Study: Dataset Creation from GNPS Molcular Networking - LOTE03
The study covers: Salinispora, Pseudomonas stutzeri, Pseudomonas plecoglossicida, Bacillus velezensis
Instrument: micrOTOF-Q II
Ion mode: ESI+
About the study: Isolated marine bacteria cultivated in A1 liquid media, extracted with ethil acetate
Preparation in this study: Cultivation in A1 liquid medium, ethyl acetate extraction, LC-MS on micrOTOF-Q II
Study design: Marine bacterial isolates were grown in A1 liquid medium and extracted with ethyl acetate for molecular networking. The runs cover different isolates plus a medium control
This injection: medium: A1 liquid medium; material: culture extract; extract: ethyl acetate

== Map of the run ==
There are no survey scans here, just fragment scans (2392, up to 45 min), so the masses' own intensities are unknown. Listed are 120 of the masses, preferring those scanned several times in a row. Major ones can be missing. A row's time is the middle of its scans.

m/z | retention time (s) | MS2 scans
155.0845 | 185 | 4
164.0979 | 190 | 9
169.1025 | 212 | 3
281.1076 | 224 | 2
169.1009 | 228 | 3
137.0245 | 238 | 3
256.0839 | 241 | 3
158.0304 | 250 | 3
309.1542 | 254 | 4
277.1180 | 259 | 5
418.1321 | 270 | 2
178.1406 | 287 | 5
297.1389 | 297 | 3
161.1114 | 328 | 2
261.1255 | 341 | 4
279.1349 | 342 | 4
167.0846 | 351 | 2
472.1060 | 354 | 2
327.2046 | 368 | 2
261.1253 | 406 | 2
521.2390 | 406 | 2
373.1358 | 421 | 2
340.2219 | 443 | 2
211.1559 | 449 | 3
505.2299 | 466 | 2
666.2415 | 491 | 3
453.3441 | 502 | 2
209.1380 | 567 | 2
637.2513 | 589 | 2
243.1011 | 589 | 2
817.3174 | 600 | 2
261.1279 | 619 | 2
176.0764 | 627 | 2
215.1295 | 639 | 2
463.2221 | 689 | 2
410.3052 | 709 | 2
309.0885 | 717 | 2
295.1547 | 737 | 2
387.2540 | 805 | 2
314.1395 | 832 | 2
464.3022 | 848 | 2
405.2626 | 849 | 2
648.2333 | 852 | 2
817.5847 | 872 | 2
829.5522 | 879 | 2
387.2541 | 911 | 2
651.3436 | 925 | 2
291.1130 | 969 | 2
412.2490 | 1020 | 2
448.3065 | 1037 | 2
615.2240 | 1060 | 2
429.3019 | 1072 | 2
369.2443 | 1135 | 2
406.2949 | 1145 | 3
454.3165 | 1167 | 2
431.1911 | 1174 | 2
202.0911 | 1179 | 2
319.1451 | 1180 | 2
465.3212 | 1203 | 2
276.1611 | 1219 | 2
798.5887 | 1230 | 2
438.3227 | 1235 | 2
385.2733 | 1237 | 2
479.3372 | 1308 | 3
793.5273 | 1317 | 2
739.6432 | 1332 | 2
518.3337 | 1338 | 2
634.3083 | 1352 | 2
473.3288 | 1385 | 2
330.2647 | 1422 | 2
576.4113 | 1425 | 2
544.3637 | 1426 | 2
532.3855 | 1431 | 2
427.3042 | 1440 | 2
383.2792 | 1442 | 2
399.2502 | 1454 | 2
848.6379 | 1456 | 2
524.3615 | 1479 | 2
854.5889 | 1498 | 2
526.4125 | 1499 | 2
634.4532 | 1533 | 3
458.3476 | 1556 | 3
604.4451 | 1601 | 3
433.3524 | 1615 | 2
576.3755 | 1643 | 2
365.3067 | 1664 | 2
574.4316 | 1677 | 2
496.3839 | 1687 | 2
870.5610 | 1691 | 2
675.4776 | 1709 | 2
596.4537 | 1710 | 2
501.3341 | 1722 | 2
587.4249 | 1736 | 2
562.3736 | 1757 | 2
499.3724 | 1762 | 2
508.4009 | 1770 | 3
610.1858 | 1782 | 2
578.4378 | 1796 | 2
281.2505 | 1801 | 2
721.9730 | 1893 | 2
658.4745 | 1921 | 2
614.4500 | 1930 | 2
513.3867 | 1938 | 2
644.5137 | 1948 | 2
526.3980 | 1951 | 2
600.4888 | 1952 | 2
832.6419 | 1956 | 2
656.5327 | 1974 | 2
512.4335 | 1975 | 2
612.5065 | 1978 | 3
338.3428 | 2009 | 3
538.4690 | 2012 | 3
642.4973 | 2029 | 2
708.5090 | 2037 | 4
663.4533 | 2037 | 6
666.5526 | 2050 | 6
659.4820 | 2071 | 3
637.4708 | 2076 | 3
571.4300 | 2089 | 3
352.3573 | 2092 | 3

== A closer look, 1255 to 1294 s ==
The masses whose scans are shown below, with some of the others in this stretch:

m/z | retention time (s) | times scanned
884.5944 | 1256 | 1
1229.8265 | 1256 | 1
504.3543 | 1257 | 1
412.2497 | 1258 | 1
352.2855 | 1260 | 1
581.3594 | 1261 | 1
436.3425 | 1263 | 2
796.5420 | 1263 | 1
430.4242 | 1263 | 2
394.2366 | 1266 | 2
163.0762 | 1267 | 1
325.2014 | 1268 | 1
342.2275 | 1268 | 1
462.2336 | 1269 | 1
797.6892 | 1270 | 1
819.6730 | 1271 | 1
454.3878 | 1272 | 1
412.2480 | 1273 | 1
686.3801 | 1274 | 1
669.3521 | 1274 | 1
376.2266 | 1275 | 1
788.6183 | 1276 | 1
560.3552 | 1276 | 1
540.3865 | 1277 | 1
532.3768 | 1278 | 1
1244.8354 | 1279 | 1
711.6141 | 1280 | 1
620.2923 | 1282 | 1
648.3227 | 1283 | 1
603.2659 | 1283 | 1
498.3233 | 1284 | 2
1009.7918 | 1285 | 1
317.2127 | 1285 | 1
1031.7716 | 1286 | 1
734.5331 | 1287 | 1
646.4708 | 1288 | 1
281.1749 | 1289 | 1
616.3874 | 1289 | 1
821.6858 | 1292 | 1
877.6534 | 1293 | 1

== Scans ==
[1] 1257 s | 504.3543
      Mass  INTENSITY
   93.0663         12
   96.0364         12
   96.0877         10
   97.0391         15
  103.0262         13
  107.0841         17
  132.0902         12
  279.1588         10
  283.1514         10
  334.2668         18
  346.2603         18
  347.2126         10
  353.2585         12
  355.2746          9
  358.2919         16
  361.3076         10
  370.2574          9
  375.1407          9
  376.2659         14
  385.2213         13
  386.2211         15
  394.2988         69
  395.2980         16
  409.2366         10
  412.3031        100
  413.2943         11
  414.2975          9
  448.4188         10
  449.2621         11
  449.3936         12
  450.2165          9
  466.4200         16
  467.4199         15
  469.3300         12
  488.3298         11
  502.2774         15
Low-mass fragments fit 97.0391 C4H5N2O+.

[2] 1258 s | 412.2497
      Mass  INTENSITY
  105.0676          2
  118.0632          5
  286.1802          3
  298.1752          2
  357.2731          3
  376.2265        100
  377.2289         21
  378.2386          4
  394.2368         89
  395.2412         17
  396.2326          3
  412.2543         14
Candidate ion formulas, none certain: C18H39NO7P+ 0.39. Mass differences fit H2O to 394.2368, 2 H2O to 376.2265.

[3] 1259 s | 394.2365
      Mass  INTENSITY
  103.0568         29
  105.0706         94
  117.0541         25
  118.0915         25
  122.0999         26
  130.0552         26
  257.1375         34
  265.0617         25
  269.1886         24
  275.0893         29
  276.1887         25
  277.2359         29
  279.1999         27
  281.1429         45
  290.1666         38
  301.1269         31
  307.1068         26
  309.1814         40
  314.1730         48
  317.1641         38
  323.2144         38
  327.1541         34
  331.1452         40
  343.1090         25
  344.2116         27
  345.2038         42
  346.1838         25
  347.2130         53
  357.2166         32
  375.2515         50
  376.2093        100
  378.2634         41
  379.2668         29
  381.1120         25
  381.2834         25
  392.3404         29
Low-mass fragments fit 117.0541 C5H9O3+, 105.0706 C8H9+.

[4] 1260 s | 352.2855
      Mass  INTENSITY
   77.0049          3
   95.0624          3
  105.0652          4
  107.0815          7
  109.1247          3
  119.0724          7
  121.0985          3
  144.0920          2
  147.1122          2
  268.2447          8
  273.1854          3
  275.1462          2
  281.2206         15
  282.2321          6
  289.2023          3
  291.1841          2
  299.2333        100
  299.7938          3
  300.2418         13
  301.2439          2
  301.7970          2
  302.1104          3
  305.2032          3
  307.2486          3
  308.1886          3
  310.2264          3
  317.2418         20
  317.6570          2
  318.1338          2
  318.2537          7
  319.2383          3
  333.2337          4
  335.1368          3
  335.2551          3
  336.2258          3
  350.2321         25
Ion formula probably C21H38NO3+. Some main peaks are unassigned, so the spectrum may be mixed.

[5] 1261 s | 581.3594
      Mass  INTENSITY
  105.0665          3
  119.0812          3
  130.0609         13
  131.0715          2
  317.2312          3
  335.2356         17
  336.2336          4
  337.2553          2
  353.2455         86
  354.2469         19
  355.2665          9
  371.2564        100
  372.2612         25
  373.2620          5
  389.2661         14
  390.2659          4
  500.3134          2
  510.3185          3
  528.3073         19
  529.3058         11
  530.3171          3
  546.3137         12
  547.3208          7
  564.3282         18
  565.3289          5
C34H49N2O6+; most likely C34H45NO6 as [M+NH4]+. No structure assigned.
Peak assignments:
  547.3208 = C33H43N2O5+
  529.3058 = C33H41N2O4+
  390.2659 = C23H36NO4+
  389.2661 = C19H37N2O6+
Ranked candidates for C34H45NO6 [M+NH4]+:
  CC(CCC(=O)O)C1CCC2C3C(=O)CC4CC(OC(=O)Cc5c[nH]c6ccccc56)CCC4(C)C3CC(O)C12C (in silico): 13%
  other: 87%

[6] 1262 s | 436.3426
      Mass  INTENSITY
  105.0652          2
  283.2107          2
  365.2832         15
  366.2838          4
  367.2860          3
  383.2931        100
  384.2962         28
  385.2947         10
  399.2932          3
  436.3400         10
C26H46NO4+; most likely C26H42O4 as [M+NH4]+. No structure assigned.
Peak assignments:
  436.3400 = C26H46NO4+ precursor
  383.2931 = C26H39O2+
  365.2832 = C26H37O+

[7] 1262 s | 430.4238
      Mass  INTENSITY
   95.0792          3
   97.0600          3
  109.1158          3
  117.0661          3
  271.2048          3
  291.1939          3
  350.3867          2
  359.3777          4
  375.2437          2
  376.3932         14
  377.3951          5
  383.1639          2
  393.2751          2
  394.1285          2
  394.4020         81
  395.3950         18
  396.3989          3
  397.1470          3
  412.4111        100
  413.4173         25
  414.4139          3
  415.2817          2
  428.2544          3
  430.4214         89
Mass differences fit H2O to 412.4111, 2 H2O to 394.4020, 3 H2O to 376.3932.

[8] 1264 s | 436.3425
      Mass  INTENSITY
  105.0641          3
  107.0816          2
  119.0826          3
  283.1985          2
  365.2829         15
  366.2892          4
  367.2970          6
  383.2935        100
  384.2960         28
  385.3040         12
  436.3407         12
Candidate ion formulas, none certain: C26H46NO4+ 0.30.

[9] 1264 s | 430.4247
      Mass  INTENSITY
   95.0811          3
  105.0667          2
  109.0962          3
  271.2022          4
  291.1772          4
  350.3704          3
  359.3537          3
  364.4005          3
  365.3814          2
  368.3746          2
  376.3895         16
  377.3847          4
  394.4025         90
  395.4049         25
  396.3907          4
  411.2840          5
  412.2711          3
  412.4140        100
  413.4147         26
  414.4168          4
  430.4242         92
Candidate ion formulas, none certain: C26H56NO3+ 0.86. Top candidate: [M+H]+ of C26H55NO3. Under C26H56NO3+: fragments: 412.4140 C26H54NO2+, 394.4025 C26H52NO+. Mass differences fit H2O to 412.4140, 2 H2O to 394.4025.

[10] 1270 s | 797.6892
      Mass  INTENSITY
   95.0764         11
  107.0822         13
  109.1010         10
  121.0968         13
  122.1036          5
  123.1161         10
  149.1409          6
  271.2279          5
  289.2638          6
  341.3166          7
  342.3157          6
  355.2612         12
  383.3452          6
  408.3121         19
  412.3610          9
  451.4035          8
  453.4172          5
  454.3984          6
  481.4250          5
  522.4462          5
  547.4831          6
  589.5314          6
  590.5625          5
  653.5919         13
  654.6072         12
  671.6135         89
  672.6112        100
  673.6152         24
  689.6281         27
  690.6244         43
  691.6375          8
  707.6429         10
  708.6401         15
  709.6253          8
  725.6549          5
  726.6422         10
Low-mass fragments fit 149.1409 C5H17N4O+, 121.0968 C4H13N2O2+, 109.1010 C8H13+.

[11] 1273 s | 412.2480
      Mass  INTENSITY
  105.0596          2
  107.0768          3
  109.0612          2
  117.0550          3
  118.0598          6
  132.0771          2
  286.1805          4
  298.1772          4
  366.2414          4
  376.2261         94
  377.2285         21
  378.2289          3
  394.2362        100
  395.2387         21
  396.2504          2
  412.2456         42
Mass differences fit H2O to 394.2362, 2 H2O to 376.2261.

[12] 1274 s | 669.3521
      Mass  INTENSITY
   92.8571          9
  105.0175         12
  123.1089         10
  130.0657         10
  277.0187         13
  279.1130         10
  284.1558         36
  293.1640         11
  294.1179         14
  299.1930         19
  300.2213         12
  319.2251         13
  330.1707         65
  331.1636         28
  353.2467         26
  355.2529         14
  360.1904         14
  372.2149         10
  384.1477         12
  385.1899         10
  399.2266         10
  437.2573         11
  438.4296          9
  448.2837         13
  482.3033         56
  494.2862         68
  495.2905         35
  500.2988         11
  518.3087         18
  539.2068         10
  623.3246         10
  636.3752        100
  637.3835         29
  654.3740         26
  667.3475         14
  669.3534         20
Low-mass fragments fit 130.0657 C9H8N+, 105.0175 C3H5O4+.

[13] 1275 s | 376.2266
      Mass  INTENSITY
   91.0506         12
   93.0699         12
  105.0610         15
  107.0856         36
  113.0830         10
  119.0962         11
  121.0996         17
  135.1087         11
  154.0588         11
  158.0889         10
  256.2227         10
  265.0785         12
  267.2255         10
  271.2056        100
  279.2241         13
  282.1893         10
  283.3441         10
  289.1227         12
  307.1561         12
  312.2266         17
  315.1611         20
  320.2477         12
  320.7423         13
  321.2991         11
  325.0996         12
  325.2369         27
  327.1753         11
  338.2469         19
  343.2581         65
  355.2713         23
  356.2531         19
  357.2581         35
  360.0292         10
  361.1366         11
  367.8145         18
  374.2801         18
Low-mass fragments fit 107.0856 C8H11+, 93.0699 C7H9+.

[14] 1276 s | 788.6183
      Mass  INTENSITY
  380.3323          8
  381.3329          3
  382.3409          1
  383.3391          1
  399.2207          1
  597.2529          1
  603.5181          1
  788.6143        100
Ion formula probably C44H87NO8P+.
Peak assignments:
  788.6143 = C44H87NO8P+ precursor
  380.3323 = C27H42N+
Ranked candidates for C44H86NO8P [M+H]+:
  CCCCCCCCCC=CCCCCCCCCCC(=O)OCC(O)COP(=O)(O)OCCNC(=O)CCCCCCCCCCCCCCCCC: 26%
  other: 74%

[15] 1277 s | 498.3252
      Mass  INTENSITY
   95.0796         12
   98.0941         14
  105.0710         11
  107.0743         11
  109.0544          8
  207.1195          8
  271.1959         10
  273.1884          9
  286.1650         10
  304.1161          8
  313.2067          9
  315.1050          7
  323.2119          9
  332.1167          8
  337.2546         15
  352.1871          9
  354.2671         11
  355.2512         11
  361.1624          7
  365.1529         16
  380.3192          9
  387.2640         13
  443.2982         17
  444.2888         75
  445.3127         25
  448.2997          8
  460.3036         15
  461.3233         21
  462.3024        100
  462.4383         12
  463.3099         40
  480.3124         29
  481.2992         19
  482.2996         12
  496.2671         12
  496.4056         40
Ion formula probably C27H48NO5S+.
Peak assignments:
  481.2992 = C27H45O5S+
  480.3124 = C27H46NO4S+
  463.3099 = C27H45NO3S+•
  462.3024 = C27H44NO3S+
  286.1650 = C14H24NO5+
  273.1884 = C15H29O2S+
  207.1195 = C13H19S+
  105.0710 = C8H9+
Ranked candidates for C27H47NO5S [M+H]+:
  CC(CCC(=O)NCCS(C)(=O)=O)C1CCC2C3C(O)CC4CC(O)CCC4(C)C3CCC12C: 4%
  CC(CCC(=O)NCCS(C)=O)C1CCC2C3C(O)CC4CC(O)CCC4(C)C3CC(O)C12C: 3%
  CCC1C(O)C2C3CCC(C(C)CCC(=O)NS(C)(=O)=O)C3(C)CCC2C2(C)CCC(O)CC12: 3%
  other: 90%

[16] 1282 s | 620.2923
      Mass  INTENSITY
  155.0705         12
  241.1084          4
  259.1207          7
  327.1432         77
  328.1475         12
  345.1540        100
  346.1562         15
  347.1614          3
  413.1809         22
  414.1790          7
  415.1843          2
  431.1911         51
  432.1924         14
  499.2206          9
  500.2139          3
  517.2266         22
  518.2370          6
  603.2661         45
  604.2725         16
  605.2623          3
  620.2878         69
Tentatively CC1CC(=O)OC(C)CC(=O)OC(C)CC(=O)OC(C)CC(=O)OC(C)CC(=O)OC(C)CC(=O)OC(C)CC(=O)O1 (C28H42O14, [M+NH4]+).
Peak assignments:
  620.2878 = C28H46NO14+ precursor
  603.2661 = C28H43O14+
  518.2370 = C27H36NO9+
  517.2266 = C24H37O12+
  431.1911 = C20H31O10+
  414.1790 = C19H28NO9+
  413.1809 = C20H29O9+
  345.1540 = C16H25O8+
  327.1432 = C16H23O7+
  155.0705 = C8H11O3+
Ranked candidates for C28H42O14 [M+NH4]+:
  CC1CC(=O)OC(C)CC(=O)OC(C)CC(=O)OC(C)CC(=O)OC(C)CC(=O)OC(C)CC(=O)OC(C)CC(=O)O1: 64%
  CCC1OC(=O)C(CC)OC(=O)C(CC)OC(=O)C(CC)OC(=O)C(CC)OC(=O)C(CC)OC(=O)C(CC)OC1=O: 4%
  other: 32%

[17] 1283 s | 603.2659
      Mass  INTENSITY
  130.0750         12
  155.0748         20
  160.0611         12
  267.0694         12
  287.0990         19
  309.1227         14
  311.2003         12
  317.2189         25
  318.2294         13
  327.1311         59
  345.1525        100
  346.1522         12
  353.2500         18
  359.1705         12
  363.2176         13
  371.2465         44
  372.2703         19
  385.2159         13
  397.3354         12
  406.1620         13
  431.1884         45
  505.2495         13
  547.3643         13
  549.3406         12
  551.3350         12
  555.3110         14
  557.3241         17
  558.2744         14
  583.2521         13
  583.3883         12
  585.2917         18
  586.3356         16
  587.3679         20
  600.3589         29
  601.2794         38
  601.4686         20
Appears at about the same time as scan 16, and the two masses fit one molecule, C28H42O14, as [M+NH4]+ there and [M+H]+ here. So this ion is probably C28H43O14+.

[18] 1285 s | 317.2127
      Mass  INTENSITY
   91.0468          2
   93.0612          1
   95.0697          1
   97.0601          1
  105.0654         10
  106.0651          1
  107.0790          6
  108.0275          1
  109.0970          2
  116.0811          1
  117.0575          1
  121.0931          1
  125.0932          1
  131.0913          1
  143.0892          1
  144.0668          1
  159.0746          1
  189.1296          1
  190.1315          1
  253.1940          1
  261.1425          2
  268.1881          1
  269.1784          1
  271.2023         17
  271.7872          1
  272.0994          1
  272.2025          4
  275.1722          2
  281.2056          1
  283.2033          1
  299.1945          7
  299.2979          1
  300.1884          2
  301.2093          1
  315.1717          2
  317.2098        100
Ion formula probably C20H29O3+.

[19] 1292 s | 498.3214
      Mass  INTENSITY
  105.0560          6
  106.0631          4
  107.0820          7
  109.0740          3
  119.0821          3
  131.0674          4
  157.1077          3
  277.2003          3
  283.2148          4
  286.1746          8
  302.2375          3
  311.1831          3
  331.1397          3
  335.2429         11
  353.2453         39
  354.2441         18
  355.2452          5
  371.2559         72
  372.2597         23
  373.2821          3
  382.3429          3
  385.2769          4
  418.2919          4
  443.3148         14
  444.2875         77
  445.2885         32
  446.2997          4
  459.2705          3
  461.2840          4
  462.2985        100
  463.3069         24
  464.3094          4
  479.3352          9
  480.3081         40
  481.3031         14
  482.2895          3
Candidate ion formulas, none certain: C25H44N3O7+ 0.08. Mass differences fit H2O to 480.3081, 2 H2O to 462.2985, 3 H2O to 444.2875.

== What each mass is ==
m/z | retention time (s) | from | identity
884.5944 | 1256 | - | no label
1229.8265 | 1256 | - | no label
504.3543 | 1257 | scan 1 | no label
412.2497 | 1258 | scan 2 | no label
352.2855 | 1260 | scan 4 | tentatively C21H38NO3+ (the spectrum may be mixed)
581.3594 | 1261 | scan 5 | probably C34H45NO6 [M+NH4]+
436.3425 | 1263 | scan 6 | probably C26H42O4 [M+NH4]+
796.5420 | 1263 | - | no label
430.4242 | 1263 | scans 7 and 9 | no label
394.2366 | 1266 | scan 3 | no label
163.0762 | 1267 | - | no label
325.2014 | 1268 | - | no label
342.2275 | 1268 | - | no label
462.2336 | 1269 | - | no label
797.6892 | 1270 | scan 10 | no label
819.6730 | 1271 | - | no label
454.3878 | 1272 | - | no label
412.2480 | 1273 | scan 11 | no label
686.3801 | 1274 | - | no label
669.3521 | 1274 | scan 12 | no label
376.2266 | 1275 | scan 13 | no label
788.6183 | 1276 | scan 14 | tentatively C44H87NO8P+
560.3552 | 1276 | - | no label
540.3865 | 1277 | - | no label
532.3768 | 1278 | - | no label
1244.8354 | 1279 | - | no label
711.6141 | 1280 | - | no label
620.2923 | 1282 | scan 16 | tentatively CC1CC(=O)OC(C)CC(=O)OC(C)CC(=O)OC(C)CC(=O)OC(C)CC(=O)OC(C)CC(=O)OC(C)CC(=O)O1, C28H42O14 [M+NH4]+, usually a lab contaminant
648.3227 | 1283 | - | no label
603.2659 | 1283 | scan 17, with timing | probably [M+H]+ of the molecule that gives 620.2923 (C28H42O14), usually a lab contaminant
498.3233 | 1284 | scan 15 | tentatively C27H48NO5S+
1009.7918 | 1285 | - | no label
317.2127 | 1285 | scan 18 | tentatively C20H29O3+
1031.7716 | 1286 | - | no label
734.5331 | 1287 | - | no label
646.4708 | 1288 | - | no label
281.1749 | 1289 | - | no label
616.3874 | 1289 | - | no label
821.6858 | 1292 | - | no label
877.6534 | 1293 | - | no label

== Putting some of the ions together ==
- At 1282 s, 2 masses probably come from one molecule, tentatively CC1CC(=O)OC(C)CC(=O)OC(C)CC(=O)OC(C)CC(=O)OC(C)CC(=O)OC(C)CC(=O)OC(C)CC(=O)O1 (C28H42O14), usually a lab contaminant: 620.2923 [M+NH4]+ and 603.2659 [M+H]+.